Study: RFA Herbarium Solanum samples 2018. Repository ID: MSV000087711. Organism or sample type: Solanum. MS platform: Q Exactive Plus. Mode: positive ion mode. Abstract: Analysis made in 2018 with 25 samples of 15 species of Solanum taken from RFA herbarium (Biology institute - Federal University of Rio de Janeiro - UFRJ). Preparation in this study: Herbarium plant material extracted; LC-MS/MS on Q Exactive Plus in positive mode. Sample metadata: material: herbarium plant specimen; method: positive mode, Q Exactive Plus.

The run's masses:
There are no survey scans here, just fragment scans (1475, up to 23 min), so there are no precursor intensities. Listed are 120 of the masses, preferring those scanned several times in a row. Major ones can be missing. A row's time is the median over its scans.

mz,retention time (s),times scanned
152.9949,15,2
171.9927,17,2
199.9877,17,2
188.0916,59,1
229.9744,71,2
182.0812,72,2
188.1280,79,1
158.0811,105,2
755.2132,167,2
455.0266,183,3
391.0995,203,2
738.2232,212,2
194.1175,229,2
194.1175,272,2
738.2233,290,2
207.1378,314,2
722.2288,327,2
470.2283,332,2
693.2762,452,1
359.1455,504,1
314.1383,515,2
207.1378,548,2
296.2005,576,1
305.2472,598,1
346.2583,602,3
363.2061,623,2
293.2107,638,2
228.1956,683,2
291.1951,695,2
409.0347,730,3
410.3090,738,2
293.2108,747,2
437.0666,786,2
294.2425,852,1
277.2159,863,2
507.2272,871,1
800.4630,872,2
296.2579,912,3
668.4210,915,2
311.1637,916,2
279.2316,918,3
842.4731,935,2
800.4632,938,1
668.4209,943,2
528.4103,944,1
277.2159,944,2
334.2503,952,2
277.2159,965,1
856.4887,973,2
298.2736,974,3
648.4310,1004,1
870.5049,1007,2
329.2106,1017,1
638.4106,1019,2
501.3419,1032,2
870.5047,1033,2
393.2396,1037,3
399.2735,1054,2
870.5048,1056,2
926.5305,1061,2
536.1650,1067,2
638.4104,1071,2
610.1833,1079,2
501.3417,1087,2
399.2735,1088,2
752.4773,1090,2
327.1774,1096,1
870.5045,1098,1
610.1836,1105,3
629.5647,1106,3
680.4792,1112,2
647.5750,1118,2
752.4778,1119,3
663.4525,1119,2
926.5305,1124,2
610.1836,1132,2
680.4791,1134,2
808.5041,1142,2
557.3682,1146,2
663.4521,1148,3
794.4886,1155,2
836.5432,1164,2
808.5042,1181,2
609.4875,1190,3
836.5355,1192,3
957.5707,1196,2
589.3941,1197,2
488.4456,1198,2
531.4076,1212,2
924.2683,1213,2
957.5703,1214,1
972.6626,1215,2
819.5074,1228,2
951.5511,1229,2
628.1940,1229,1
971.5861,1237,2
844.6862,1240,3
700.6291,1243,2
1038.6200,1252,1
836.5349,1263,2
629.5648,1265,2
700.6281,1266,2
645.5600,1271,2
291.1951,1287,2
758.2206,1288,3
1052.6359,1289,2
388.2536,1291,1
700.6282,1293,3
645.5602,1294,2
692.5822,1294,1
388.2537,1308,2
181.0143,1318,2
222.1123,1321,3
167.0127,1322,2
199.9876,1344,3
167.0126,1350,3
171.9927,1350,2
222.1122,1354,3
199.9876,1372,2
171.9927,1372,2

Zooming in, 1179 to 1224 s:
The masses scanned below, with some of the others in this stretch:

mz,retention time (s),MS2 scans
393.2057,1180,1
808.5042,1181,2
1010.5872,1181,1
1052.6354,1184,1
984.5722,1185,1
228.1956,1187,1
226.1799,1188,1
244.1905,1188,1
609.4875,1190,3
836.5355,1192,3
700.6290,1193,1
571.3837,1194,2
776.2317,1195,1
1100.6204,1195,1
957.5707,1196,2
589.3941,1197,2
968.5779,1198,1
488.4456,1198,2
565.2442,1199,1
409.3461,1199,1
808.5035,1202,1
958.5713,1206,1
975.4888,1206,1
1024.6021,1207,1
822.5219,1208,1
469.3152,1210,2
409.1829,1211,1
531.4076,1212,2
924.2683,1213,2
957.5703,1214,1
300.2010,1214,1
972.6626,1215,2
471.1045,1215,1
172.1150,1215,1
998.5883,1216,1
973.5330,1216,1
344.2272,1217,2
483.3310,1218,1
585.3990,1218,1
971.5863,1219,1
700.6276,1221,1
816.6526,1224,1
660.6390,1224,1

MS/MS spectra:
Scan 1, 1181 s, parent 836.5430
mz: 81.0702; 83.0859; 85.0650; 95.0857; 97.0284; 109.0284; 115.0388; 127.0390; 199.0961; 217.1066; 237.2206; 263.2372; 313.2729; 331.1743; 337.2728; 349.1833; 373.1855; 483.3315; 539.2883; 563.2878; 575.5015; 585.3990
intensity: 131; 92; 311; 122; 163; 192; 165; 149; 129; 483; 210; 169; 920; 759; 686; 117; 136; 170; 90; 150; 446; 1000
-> Fragments with one fitting formula: 127.0390 C6H7O3+, 115.0388 C5H7O3+, 109.0284 C6H5O2+, 97.0284 C5H5O2+, 95.0857 C7H11+, 85.0650 C5H9O+, 83.0859 C6H11+, 81.0702 C6H9+.

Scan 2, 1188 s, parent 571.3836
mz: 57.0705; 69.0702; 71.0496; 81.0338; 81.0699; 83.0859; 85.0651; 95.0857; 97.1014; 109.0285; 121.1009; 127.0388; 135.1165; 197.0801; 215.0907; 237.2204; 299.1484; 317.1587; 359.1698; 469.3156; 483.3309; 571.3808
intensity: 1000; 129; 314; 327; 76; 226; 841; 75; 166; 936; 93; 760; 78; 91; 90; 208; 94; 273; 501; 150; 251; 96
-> Best ion formula, uncertain: C31H55O9+. Estimated probability 0.74.
Peaks:
- 571.3808 C31H55O9+ precursor
- 483.3309 C27H47O7+ (C4H8O2 lost)
- 469.3156 C26H45O7+
- 359.1698 C17H27O8+
- 317.1587 C15H25O7+
- 299.1484 C15H23O6+
- 237.2204 C16H29O+
- 215.0907 C10H15O5+
- 197.0801 C10H13O4+
- 135.1165 C10H15+
- 127.0388 C6H7O3+
- 121.1009 C9H13+
- 109.0285 C6H5O2+
- 97.1014 C7H13+
- 95.0857 C7H11+
- 85.0651 C5H9O+
- 83.0859 C6H11+
- 81.0699 C6H9+
- 81.0338 C5H5O+
- 71.0496 C4H7O+
- 69.0702 C5H9+
- 57.0705 C4H9+

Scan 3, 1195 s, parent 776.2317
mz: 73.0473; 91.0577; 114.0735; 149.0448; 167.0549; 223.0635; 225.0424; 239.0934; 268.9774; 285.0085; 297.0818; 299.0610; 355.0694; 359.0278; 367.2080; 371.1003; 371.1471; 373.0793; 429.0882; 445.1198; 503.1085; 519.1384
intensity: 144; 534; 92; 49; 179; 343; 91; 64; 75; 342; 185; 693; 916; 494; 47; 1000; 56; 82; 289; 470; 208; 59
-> Likely siloxane background ion. Estimated probability 0.95.

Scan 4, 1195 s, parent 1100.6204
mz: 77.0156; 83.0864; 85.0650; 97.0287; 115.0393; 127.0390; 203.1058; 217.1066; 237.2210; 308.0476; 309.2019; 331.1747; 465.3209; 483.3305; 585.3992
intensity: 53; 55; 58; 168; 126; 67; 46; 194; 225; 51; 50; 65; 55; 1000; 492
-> Fragments with one fitting formula: 127.0390 C6H7O3+, 115.0393 C5H7O3+, 97.0287 C5H5O2+, 85.0650 C5H9O+.

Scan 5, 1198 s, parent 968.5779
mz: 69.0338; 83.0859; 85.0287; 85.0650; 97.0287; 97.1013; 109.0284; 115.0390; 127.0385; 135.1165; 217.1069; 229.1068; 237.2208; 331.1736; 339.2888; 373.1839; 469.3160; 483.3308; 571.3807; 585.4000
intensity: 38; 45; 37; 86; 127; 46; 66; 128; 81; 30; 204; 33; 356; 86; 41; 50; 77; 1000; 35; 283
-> C47H86NO19+; most likely C47H82O19 as [M+NH4]+. No structure assigned. Estimated probability 0.73.
Peaks:
- 585.4000 C32H57O9+
- 483.3308 C27H47O7+
- 469.3160 C26H45O7+
- 339.2888 C21H39O3+
- 237.2208 C16H29O+
- 217.1069 C10H17O5+
- 127.0385 C6H7O3+
- 115.0390 C5H7O3+
- 109.0284 C6H5O2+
- 97.1013 C7H13+
- 97.0287 C5H5O2+
- 85.0650 C5H9O+
- 83.0859 C6H11+

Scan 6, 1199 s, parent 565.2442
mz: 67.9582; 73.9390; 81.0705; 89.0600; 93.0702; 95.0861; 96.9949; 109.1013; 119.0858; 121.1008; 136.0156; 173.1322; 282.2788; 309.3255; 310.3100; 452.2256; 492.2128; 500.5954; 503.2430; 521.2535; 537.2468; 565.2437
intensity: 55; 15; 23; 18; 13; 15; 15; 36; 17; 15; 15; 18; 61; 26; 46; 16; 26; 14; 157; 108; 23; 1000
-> Precursor loses CO2 to 521.2535. Fragments with one fitting formula: 173.1322 C13H17+, 121.1008 C9H13+, 119.0858 C9H11+, 109.1013 C8H13+, 93.0702 C7H9+, 89.0600 C4H9O2+.

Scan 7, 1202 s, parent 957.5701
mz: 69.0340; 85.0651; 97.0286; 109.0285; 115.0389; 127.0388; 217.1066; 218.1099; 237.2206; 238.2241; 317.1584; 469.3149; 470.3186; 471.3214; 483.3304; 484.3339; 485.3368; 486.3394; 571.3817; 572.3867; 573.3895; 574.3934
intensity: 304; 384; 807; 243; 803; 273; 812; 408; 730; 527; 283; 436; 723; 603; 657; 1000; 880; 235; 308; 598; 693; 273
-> Fragments with one fitting formula: 127.0388 C6H7O3+, 115.0389 C5H7O3+, 109.0285 C6H5O2+, 97.0286 C5H5O2+, 85.0651 C5H9O+.

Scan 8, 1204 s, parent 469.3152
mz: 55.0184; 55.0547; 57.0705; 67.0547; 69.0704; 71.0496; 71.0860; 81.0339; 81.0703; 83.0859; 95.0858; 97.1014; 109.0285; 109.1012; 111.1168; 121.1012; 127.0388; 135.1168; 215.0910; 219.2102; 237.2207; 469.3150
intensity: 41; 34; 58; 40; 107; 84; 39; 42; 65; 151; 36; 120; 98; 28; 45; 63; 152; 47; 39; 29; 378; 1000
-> Composition C26H45O7+; not identified further. Estimated probability 0.95.
Peaks:
- 469.3150 C26H45O7+ precursor
- 237.2207 C16H29O+
- 219.2102 C16H27+
- 215.0910 C10H15O5+
- 135.1168 C10H15+
- 127.0388 C6H7O3+
- 121.1012 C9H13+
- 111.1168 C8H15+
- 109.1012 C8H13+
- 109.0285 C6H5O2+
- 97.1014 C7H13+
- 95.0858 C7H11+
- 83.0859 C6H11+
- 81.0703 C6H9+
- 81.0339 C5H5O+
- 71.0860 C5H11+
- 71.0496 C4H7O+
- 69.0704 C5H9+
- 67.0547 C5H7+
- 57.0705 C4H9+
- 55.0547 C4H7+
- 55.0184 C3H3O+

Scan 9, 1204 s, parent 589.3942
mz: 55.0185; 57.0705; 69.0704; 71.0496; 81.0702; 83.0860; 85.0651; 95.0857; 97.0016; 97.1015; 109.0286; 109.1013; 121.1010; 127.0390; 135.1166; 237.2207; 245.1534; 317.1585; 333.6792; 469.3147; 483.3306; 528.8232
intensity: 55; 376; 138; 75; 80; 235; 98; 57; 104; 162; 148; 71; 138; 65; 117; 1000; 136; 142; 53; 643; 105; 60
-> Best ion formula, uncertain: C31H57O10+. Another ion of the same compound would help confirm this. Estimated probability 0.71.
Peaks:
- 483.3306 C27H47O7+
- 469.3147 C26H45O7+
- 317.1585 C15H25O7+
- 245.1534 C16H21O2+
- 237.2207 C16H29O+
- 135.1166 C10H15+
- 127.0390 C6H7O3+
- 121.1010 C9H13+
- 109.1013 C8H13+
- 109.0286 C6H5O2+
- 97.1015 C7H13+
- 95.0857 C7H11+
- 85.0651 C5H9O+
- 83.0860 C6H11+
- 81.0702 C6H9+
- 71.0496 C4H7O+
- 69.0704 C5H9+
- 57.0705 C4H9+
- 55.0185 C3H3O+

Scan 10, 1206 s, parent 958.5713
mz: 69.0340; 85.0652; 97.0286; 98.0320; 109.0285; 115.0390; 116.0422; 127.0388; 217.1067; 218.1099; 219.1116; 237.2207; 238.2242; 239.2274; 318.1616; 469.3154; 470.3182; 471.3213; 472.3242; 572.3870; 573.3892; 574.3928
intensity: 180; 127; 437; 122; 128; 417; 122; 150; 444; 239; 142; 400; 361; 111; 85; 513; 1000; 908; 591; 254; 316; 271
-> Best ion formula, uncertain: C49H84NO17+. Estimated probability 0.60.
Peaks:
- 574.3928 C30H56NO9+
- 470.3182 C33H42O2+•
- 469.3154 C26H45O7+
- 237.2207 C16H29O+
- 217.1067 C10H17O5+
- 127.0388 C6H7O3+
- 115.0390 C5H7O3+
- 109.0285 C6H5O2+
- 97.0286 C5H5O2+
- 85.0652 C5H9O+
- 69.0340 C4H5O+

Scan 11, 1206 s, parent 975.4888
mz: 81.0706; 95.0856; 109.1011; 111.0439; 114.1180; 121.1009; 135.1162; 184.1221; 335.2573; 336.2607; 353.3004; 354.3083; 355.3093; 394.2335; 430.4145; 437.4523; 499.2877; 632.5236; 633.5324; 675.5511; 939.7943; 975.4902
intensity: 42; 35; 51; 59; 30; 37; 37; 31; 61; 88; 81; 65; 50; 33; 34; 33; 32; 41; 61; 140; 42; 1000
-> Best ion formula, uncertain: C46H80KO19+. Another ion of the same compound would help confirm this.

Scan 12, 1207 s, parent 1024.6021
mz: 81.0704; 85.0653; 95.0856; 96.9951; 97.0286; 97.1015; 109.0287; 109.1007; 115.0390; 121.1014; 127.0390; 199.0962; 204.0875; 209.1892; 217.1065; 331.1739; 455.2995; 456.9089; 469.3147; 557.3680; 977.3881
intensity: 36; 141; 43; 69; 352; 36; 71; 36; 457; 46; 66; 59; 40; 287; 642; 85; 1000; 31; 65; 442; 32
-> Fragments with one fitting formula: 127.0390 C6H7O3+, 115.0390 C5H7O3+, 109.0287 C6H5O2+, 97.0286 C5H5O2+.

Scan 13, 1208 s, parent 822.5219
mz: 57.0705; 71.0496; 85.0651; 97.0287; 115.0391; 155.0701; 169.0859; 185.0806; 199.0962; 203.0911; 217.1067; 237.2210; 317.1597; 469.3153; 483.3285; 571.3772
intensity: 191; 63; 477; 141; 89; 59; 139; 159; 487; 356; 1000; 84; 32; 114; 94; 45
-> Fragments with one fitting formula: 169.0859 C9H13O3+, 155.0701 C8H11O3+, 115.0391 C5H7O3+, 97.0287 C5H5O2+, 85.0651 C5H9O+.

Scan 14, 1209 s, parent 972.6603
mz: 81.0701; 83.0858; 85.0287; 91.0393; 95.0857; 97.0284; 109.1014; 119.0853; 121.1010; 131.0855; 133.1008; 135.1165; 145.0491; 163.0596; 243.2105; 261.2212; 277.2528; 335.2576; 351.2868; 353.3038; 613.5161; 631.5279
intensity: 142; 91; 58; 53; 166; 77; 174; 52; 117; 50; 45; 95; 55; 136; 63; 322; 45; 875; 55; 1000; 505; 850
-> Fragments are those of a digalactosyldiacylglycerol. Mass fits DGDG 18:3_19:1, C52H90O15, as [M+NH4]+.
Peaks:
- 631.5279 C40H71O5+
- 353.3038 C22H41O3+
- 335.2576 C21H35O3+
- 277.2528 C19H33O+
- 261.2212 C18H29O+
- 243.2105 C18H27+
- 163.0596 C6H11O5+
- 145.0491 C6H9O4+
- 135.1165 C10H15+
- 133.1008 C10H13+
- 131.0855 C10H11+
- 121.1010 C9H13+
- 119.0853 C9H11+
- 109.1014 C8H13+
- 97.0284 C5H5O2+
- 95.0857 C7H11+
- 91.0393 C3H7O3+
- 85.0287 C4H5O2+
- 83.0858 C6H11+
- 81.0701 C6H9+

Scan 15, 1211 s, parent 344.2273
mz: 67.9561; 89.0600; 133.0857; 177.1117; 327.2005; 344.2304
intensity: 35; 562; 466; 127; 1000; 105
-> heptaethylene glycol, OCCOCCOCCOCCOCCOCCOCCO; C14H30O8, [M+NH4]+. No standard was run. Estimated probability 0.94.
Chance of each structure for C14H30O8 [M+NH4]+:
- heptaethylene glycol, OCCOCCOCCOCCOCCOCCOCCO, p=0.94
- not listed, p=0.06
Peaks:
- 344.2304 C14H34NO8+ precursor
- 327.2005 C14H31O8+ (NH3 lost)
- 177.1117 C8H17O4+ from *CCOCCOCCOCCO
- 133.0857 C6H13O3+ from *CCOCCOCCO
- 89.0600 C4H9O2+ from *CCOCCO

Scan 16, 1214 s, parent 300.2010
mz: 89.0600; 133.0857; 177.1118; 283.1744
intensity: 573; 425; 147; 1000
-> Hexaethylene glycol, OCCOCCOCCOCCOCCOCCO; C12H26O7, [M+NH4]+. No standard was run. Estimated probability 0.94.
Chance of each structure for C12H26O7 [M+NH4]+:
- Hexaethylene glycol, OCCOCCOCCOCCOCCOCCO, p=0.94
- not listed, p=0.06
Peaks:
- 283.1744 C12H27O7+ (NH3 lost)
- 133.0857 C6H13O3+ from *CCOCCOCCO
- 89.0600 C4H9O2+ from *CCOCCO

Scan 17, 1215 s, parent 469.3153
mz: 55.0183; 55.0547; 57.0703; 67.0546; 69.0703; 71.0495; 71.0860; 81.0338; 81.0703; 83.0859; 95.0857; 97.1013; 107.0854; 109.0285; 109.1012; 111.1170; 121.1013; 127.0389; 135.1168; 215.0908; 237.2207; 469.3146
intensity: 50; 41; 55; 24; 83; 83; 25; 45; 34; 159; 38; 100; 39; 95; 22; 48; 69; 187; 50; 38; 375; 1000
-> Composition C26H45O7+; not identified further. Estimated probability 0.95.
Peaks:
- 469.3146 C26H45O7+ precursor
- 237.2207 C16H29O+
- 215.0908 C10H15O5+
- 135.1168 C10H15+
- 127.0389 C6H7O3+
- 121.1013 C9H13+
- 111.1170 C8H15+
- 109.1012 C8H13+
- 109.0285 C6H5O2+
- 107.0854 C8H11+
- 97.1013 C7H13+
- 95.0857 C7H11+
- 83.0859 C6H11+
- 81.0703 C6H9+
- 81.0338 C5H5O+
- 71.0860 C5H11+
- 71.0495 C4H7O+
- 69.0703 C5H9+
- 67.0546 C5H7+
- 57.0703 C4H9+
- 55.0547 C4H7+
- 55.0183 C3H3O+

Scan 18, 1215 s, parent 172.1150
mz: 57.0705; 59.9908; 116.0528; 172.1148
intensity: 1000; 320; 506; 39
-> C9H18NS+; most likely C9H17NS as [M+H]+. No structure assigned. Estimated probability 0.96.
Chance of each structure for C9H17NS [M+H]+:
- 1-isothiocyanato-2,4,4-trimethylpentane, CC(CN=C=S)CC(C)(C)C, p=0.14
- CC(C)CCCCCN=C=S (in silico), p=0.07
- 1-isothiocyanatooctane, CCCCCCCCN=C=S, p=0.05
- not listed, p=0.74
Peaks:
- 172.1148 C9H18NS+ precursor
- 116.0528 C5H10NS+ (C4H8 lost)
- 59.9908 CH2NS+
- 57.0705 C4H9+

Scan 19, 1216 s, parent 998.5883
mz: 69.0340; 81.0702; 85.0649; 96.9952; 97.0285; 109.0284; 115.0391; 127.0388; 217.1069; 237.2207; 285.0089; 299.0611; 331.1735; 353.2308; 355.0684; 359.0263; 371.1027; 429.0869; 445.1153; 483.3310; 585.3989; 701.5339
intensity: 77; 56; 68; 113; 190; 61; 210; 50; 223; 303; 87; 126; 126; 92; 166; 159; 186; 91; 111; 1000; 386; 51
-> Fragments with one fitting formula: 115.0391 C5H7O3+, 109.0284 C6H5O2+, 97.0285 C5H5O2+, 85.0649 C5H9O+, 81.0702 C6H9+.

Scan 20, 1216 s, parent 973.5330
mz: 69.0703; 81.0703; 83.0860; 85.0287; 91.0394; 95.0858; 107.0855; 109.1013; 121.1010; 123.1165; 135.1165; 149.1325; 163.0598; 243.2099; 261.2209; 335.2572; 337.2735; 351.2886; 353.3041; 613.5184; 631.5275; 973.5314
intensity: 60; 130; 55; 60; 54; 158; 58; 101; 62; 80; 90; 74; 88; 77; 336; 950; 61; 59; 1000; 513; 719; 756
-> Best ion formula, uncertain: C47H82NaO19+. Another ion of the same compound would help confirm this. Estimated probability 0.72.
Peaks:
- 973.5314 C47H82NaO19+ precursor
- 613.5184 C40H69O4+
- 353.3041 C22H41O3+
- 351.2886 C22H39O3+
- 337.2735 C21H37O3+
- 335.2572 C21H35O3+
- 261.2209 C18H29O+
- 243.2099 C18H27+
- 163.0598 C6H11O5+
- 149.1325 C11H17+
- 135.1165 C10H15+
- 123.1165 C9H15+
- 121.1010 C9H13+
- 109.1013 C8H13+
- 107.0855 C8H11+
- 95.0858 C7H11+
- 91.0394 C3H7O3+
- 85.0287 C4H5O2+
- 83.0860 C6H11+
- 81.0703 C6H9+
- 69.0703 C5H9+

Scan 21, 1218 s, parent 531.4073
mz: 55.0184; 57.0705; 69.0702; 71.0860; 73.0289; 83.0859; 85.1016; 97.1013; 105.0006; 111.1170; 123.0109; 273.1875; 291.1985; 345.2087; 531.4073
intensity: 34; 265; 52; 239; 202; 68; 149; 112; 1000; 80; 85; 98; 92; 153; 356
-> Level 3: C30H58O5S | [M+H]+ | C(CCCC)C(O)CCCCCCOC(=O)CCSCCC(=O)OCCCCCCCCCCCC or isomer Chain, branch and double-bond positions are not determined.
Peaks:
- 531.4073 C30H59O5S+ precursor
- 345.2087 C18H33O4S+
- 291.1985 C15H31O3S+
- 273.1875 C15H29O2S+
- 123.0109 C3H7O3S+
- 111.1170 C8H15+
- 105.0006 C3H5O2S+
- 97.1013 C7H13+
- 85.1016 C6H13+
- 83.0859 C6H11+
- 73.0289 C3H5O2+
- 71.0860 C5H11+

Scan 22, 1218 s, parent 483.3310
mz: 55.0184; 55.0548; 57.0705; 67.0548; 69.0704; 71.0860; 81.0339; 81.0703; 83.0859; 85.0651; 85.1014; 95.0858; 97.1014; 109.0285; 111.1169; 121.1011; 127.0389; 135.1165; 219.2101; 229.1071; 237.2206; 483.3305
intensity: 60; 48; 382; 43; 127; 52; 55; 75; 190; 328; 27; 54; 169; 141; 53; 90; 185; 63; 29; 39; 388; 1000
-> Composition C27H47O7+; not identified further. Estimated probability 0.95.
Peaks:
- 483.3305 C27H47O7+ precursor
- 237.2206 C16H29O+
- 229.1071 C11H17O5+
- 219.2101 C16H27+
- 135.1165 C10H15+
- 127.0389 C6H7O3+
- 121.1011 C9H13+
- 111.1169 C8H15+
- 109.0285 C6H5O2+
- 97.1014 C7H13+
- 95.0858 C7H11+
- 85.1014 C6H13+
- 85.0651 C5H9O+
- 83.0859 C6H11+
- 81.0703 C6H9+
- 81.0339 C5H5O+
- 71.0860 C5H11+
- 69.0704 C5H9+
- 67.0548 C5H7+
- 57.0705 C4H9+
- 55.0548 C4H7+
- 55.0184 C3H3O+

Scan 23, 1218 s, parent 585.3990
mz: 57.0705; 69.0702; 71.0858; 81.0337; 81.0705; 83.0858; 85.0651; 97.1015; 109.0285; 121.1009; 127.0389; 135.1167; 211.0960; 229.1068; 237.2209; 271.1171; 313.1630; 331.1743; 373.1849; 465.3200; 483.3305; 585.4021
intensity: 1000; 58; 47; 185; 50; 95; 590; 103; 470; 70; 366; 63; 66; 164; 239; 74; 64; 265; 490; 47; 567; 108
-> Composition C32H57O9+; not identified further. Estimated probability 0.96. Likely class: Saccharolipids.
Peaks:
- 585.4021 C32H57O9+ precursor
- 483.3305 C27H47O7+
- 465.3200 C27H45O6+
- 373.1849 C18H29O8+
- 331.1743 C16H27O7+
- 271.1171 C13H19O6+
- 237.2209 C16H29O+
- 229.1068 C11H17O5+
- 211.0960 C11H15O4+
- 135.1167 C10H15+
- 127.0389 C6H7O3+
- 121.1009 C9H13+
- 109.0285 C6H5O2+
- 97.1015 C7H13+
- 85.0651 C5H9O+
- 83.0858 C6H11+
- 81.0705 C6H9+
- 81.0337 C5H5O+
- 71.0858 C5H11+
- 69.0702 C5H9+
- 57.0705 C4H9+

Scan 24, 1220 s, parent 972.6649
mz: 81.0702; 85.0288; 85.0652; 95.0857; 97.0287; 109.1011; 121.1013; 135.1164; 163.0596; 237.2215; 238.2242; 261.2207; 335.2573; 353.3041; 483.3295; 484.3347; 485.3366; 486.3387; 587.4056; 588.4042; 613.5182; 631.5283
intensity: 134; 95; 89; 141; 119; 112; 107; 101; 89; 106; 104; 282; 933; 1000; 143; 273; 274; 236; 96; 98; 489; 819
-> Fragments with one fitting formula: 135.1164 C10H15+, 121.1013 C9H13+, 109.1011 C8H13+, 97.0287 C5H5O2+, 95.0857 C7H11+, 85.0652 C5H9O+, 85.0288 C4H5O2+, 81.0702 C6H9+.

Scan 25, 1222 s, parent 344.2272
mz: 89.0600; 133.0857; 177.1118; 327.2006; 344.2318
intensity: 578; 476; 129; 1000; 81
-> heptaethylene glycol, OCCOCCOCCOCCOCCOCCOCCO; C14H30O8, [M+NH4]+. No standard was run. Estimated probability 0.95.
Chance of each structure for C14H30O8 [M+NH4]+:
- heptaethylene glycol, OCCOCCOCCOCCOCCOCCOCCO, p=0.95
- not listed, p=0.05
Peaks:
- 327.2006 C14H31O8+ (NH3 lost)
- 177.1118 C8H17O4+ from *CCOCCOCCOCCO
- 133.0857 C6H13O3+ from *CCOCCOCCO
- 89.0600 C4H9O2+ from *CCOCCO

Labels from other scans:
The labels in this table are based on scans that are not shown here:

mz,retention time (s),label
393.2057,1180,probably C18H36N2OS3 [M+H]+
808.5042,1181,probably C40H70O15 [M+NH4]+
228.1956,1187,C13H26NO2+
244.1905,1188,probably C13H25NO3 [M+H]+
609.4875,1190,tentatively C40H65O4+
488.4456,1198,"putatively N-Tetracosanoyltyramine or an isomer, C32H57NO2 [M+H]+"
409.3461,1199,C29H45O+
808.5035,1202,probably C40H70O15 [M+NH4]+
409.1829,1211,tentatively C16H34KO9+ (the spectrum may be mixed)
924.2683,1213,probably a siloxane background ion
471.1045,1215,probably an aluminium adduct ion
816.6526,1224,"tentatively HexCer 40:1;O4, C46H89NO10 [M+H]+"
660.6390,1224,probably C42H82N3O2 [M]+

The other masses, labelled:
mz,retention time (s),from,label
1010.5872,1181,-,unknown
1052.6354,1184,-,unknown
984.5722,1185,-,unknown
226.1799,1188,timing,probably [M+H-H2O]+ of the molecule that gives 244.1905 (C13H25NO3)
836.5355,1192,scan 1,unknown
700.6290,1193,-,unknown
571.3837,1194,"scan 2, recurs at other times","tentatively C31H55O9+ (perhaps background, or a peak's tail)"
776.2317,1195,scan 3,probably a siloxane background ion
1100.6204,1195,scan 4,unknown
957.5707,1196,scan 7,unknown
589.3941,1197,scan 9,tentatively C31H57O10+
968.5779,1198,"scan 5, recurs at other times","probably C47H82O19 [M+NH4]+ (perhaps background, or a peak's tail)"
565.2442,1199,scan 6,unknown
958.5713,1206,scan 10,tentatively C49H84NO17+
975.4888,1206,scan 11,tentatively C46H80KO19+
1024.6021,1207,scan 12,unknown
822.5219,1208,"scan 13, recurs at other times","unknown (perhaps background, or a peak's tail)"
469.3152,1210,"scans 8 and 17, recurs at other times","C26H45O7+ (perhaps background, or a peak's tail)"
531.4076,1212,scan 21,"tentatively CCCCCCCCCCCCOC(=O)CCSCCC(=O)OCCCCCCC(O)CCCCC or an isomer, C30H58O5S [M+H]+, usually a lab contaminant"
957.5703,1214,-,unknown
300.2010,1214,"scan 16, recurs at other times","Hexaethylene glycol, C12H26O7 [M+NH4]+, usually a lab contaminant (perhaps background, or a peak's tail)"
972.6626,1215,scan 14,"DGDG 18:3_19:1, C52H90O15 [M+NH4]+"
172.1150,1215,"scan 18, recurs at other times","probably C9H17NS [M+H]+ (perhaps background, or a peak's tail)"
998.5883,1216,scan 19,unknown
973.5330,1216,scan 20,tentatively C47H82NaO19+
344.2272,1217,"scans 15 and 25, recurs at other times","heptaethylene glycol, C14H30O8 [M+NH4]+, usually a lab contaminant (perhaps background, or a peak's tail)"
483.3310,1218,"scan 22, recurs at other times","C27H47O7+ (perhaps background, or a peak's tail)"
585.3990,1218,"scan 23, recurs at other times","C32H57O9+ (perhaps background, or a peak's tail)"
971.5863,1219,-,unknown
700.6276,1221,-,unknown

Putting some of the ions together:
- At 1188 s, 2 masses probably come from one molecule, C13H25NO3: 244.1905 [M+H]+ and 226.1799 [M+H-H2O]+.